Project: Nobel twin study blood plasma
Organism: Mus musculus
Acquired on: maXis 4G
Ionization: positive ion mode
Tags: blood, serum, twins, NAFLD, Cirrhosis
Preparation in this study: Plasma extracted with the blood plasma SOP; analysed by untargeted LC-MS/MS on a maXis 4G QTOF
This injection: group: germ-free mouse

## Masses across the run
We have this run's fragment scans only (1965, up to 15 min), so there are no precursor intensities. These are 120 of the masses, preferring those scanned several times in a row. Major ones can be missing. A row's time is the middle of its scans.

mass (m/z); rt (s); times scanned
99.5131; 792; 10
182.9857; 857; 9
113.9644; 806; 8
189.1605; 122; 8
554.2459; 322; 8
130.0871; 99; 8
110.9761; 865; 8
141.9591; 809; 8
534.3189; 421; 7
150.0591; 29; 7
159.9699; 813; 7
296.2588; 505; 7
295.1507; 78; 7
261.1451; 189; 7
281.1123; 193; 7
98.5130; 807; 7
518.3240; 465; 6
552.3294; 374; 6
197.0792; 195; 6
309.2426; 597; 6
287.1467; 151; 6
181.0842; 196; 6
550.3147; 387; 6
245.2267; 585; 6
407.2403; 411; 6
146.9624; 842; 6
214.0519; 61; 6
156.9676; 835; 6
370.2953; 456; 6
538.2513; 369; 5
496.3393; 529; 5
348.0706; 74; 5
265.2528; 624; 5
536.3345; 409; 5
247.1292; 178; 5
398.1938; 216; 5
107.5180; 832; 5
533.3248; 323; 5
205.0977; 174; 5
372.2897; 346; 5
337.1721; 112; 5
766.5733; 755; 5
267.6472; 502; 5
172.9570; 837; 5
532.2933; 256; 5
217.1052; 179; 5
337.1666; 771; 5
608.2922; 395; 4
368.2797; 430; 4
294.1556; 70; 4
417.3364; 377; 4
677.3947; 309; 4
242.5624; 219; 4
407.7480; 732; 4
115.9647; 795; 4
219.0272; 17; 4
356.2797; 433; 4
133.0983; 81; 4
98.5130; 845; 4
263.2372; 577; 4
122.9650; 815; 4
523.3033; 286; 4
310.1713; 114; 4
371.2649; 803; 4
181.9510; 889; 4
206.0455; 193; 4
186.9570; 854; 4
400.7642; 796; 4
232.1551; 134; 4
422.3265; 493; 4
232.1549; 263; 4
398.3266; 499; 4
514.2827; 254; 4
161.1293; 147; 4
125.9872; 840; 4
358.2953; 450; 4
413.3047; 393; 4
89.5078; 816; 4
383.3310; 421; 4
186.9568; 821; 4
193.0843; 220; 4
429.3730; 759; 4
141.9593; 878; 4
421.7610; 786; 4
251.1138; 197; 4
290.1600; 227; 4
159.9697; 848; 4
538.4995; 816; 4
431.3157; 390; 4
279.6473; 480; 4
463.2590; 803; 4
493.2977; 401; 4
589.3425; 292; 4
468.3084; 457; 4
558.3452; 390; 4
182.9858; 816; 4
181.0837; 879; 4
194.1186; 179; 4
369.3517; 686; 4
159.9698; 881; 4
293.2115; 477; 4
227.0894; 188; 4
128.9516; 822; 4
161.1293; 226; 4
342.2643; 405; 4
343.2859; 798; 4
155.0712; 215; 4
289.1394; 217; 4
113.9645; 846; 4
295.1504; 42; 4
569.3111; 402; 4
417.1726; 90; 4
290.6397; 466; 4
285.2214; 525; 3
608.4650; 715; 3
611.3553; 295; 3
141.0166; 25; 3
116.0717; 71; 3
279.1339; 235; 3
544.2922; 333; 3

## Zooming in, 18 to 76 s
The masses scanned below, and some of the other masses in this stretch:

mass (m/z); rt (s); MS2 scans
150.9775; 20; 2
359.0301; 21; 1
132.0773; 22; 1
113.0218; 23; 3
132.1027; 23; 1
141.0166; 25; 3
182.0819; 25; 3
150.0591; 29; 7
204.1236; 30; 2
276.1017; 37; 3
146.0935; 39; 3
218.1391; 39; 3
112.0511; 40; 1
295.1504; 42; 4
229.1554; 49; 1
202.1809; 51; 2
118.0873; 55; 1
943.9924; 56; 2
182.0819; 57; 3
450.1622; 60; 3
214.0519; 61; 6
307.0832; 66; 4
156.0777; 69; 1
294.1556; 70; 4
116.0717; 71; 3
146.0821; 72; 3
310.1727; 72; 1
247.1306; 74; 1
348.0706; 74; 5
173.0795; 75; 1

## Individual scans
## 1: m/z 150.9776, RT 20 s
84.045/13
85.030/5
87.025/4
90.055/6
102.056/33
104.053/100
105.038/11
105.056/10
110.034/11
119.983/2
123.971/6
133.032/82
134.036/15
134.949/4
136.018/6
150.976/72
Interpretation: No confident match or formula.

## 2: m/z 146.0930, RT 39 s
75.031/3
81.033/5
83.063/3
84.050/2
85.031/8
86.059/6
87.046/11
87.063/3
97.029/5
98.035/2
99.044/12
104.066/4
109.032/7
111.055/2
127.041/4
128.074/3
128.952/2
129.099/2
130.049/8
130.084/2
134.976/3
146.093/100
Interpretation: Neutral losses: H2O + NH3 to 111.055.

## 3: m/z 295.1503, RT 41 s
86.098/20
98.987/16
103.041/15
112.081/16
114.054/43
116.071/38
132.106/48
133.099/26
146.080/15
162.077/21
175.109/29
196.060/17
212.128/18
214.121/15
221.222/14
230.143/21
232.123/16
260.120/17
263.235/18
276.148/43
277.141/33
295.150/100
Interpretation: Neutral losses: H2O to 277.141. Fragments with one fitting formula: 116.071 C5H10NO2+.

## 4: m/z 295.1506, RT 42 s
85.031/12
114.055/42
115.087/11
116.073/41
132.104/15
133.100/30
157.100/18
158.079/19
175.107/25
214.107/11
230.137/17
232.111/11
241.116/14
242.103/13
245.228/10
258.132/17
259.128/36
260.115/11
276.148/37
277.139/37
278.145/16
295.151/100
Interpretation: Best ion formula, uncertain: C11H23N2O7+. The call may need more than this one scan.

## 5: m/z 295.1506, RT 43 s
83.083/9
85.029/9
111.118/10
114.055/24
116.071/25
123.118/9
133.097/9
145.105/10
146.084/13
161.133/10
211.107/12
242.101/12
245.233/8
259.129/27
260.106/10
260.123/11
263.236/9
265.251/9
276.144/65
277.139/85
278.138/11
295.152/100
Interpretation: Fragments with one fitting formula: 123.118 C9H15+, 116.071 C5H10NO2+, 111.118 C8H15+, 85.029 C4H5O2+.

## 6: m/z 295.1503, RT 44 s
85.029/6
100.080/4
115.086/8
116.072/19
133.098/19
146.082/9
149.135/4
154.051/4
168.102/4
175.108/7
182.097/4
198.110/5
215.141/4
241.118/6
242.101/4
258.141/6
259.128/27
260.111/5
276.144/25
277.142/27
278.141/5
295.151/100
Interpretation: Neutral losses: H2O to 277.142, C6H10O5 to 133.098. Fragments with one fitting formula: 146.082 C6H12NO3+, 133.098 C5H13N2O2+, 116.072 C5H10NO2+, 85.029 C4H5O2+.

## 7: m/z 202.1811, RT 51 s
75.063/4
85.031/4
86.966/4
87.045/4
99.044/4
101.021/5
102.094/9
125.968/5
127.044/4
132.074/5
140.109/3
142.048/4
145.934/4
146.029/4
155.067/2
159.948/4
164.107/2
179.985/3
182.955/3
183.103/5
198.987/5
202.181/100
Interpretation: The ion is C11H24NO2+. A better scan would help confirm this.

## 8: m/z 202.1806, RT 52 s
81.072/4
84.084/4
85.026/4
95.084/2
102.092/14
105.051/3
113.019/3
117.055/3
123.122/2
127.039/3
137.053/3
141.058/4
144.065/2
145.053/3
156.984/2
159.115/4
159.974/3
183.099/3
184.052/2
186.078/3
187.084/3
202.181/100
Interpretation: Best ion formula, uncertain: C11H24NO2+.

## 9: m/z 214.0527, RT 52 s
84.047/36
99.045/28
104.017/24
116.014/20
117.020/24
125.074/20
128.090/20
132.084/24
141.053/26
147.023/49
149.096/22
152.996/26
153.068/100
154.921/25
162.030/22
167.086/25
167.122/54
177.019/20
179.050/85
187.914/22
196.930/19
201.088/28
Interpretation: Fragments with one fitting formula: 99.045 C5H7O2+.

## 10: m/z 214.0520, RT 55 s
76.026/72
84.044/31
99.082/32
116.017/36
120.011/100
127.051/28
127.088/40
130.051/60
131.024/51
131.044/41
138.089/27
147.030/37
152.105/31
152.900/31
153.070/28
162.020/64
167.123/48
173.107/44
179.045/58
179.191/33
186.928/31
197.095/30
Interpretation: Fragments with one fitting formula: 84.044 C4H6NO+. Often a marker: 84.044 (glutamate or glutamine fragment); isomers are possible.

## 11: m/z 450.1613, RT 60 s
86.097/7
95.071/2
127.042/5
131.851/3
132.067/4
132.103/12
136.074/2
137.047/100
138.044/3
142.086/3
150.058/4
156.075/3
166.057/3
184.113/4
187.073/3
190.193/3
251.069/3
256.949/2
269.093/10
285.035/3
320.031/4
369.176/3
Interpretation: Fragments with one fitting formula: 132.103 C6H14NO2+, 86.097 C5H12N+.

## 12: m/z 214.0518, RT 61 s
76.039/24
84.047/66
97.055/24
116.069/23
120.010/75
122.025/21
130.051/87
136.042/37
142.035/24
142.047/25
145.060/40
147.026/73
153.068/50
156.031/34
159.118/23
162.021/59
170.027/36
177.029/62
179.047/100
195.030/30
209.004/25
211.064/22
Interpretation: Fragments with one fitting formula: 76.039 C2H6NO2+.

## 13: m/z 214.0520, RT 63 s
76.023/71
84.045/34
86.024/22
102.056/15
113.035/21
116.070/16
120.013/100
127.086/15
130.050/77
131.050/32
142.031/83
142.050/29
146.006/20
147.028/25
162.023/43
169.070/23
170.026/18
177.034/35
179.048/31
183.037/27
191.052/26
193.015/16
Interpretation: Fragments with one fitting formula: 142.050 C6H8NO3+, 130.050 C5H8NO3+, 86.024 C3H4NO2+, 84.045 C4H6NO+. Often a marker: 84.045 (glutamate or glutamine fragment); isomers are possible.

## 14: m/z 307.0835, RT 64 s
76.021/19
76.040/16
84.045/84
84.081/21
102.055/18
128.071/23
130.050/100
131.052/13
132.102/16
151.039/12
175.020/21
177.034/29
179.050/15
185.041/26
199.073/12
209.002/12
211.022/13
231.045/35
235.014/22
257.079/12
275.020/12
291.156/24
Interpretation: Fragments with one fitting formula: 102.055 C4H8NO2+, 84.081 C5H10N+, 84.045 C4H6NO+, 76.040 C2H6NO2+. Often a marker: 84.081 (lysine or pipecolate immonium), 84.045 (glutamate or glutamine fragment); isomers are possible.

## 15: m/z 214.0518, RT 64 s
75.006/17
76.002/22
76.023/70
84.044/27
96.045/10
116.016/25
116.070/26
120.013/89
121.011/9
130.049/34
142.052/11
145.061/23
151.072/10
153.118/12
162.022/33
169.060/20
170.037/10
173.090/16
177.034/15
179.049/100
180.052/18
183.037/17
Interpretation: Fragments with one fitting formula: 84.044 C4H6NO+. Often a marker: 84.044 (glutamate or glutamine fragment); isomers are possible.

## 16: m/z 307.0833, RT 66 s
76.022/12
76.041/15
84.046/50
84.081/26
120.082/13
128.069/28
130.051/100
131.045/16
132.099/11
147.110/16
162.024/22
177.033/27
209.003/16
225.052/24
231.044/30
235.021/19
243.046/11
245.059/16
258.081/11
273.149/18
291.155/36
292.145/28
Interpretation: Fragments with one fitting formula: 130.051 C5H8NO3+, 120.082 C8H10N+, 84.081 C5H10N+. Often a marker: 84.081 (lysine or pipecolate immonium); isomers are possible.

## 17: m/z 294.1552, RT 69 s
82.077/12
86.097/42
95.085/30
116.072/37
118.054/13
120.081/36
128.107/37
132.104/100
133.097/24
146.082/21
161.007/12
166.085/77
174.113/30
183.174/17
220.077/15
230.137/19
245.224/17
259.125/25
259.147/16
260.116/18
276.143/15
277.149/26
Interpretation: The ion is C12H24NO7+. A better scan would help confirm this.

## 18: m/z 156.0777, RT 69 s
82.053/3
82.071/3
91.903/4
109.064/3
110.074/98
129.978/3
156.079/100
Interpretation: Best ion formula, uncertain: C6H10N3O2+. A better scan would help confirm this.

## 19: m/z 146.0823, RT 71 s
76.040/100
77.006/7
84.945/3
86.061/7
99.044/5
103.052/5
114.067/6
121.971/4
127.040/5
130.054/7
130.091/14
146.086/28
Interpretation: Likely formula C6H11NO3 ([M+H]+, ion C6H12NO3+).
Ranked candidates for C6H11NO3 [M+H]+:
N-Isobutyrylglycine, CC(C)C(=O)NCC(=O)O: 0.42
something else: 0.58
Fragment ions:
99.044 C5H7O2+ (loss of CH5NO)
86.061 C4H8NO+ (loss of C2H4O2)
76.040 C2H6NO2+ (loss of C4H6O)

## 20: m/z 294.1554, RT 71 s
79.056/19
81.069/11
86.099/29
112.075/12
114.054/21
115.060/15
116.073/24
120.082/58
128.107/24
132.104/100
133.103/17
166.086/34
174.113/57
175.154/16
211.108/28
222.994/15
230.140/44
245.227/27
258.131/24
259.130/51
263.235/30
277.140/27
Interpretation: The ion is C12H24NO7+. A better scan would help confirm this.

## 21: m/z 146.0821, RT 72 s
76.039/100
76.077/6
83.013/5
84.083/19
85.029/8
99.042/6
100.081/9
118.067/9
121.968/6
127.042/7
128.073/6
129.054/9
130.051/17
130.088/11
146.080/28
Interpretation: Fragments with one fitting formula: 85.029 C4H5O2+, 76.039 C2H6NO2+.

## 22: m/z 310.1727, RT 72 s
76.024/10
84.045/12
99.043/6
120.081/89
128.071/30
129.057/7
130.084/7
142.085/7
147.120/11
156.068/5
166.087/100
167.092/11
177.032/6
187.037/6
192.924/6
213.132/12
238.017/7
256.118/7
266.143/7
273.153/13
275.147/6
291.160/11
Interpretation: Fragments with one fitting formula: 84.045 C4H6NO+.

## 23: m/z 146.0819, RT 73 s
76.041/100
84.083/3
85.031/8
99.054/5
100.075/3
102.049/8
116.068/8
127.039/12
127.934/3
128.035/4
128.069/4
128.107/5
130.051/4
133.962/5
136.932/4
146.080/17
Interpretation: Best ion formula, uncertain: C6H12NO3+. A better scan would help confirm this.

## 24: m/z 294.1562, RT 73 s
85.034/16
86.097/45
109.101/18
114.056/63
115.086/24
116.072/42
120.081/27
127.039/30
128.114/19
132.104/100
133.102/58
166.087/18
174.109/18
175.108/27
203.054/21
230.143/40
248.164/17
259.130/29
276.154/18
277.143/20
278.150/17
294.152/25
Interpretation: Best ion formula, uncertain: C12H24NO7+. A better scan would help confirm this. Much of the strong signal is not assigned to this ion.

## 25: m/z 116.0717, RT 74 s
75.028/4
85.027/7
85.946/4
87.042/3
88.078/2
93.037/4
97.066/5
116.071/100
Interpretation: Neutral losses: CO to 88.078.

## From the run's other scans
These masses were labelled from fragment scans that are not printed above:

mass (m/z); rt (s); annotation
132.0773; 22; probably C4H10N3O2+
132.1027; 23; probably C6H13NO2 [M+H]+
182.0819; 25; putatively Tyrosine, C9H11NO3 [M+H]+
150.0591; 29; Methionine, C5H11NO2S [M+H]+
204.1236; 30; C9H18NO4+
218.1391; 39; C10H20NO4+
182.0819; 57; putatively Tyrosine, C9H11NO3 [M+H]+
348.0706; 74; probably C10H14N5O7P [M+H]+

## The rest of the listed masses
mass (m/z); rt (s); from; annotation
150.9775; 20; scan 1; unlabelled
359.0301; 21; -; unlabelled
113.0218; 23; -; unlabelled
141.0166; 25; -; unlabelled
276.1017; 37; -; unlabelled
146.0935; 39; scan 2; unlabelled
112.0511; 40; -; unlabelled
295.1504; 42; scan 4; tentatively C11H23N2O7+
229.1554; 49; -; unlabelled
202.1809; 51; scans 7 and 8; probably C11H24NO2+
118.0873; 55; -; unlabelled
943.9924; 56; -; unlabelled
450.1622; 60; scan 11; unlabelled
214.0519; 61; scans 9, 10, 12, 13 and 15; unlabelled
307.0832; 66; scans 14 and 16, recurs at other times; unlabelled (perhaps background, or a peak's tail)
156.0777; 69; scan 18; tentatively C6H10N3O2+
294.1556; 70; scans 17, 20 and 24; probably C12H24NO7+
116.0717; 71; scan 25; unlabelled
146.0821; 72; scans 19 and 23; probably C6H11NO3 [M+H]+
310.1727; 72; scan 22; unlabelled
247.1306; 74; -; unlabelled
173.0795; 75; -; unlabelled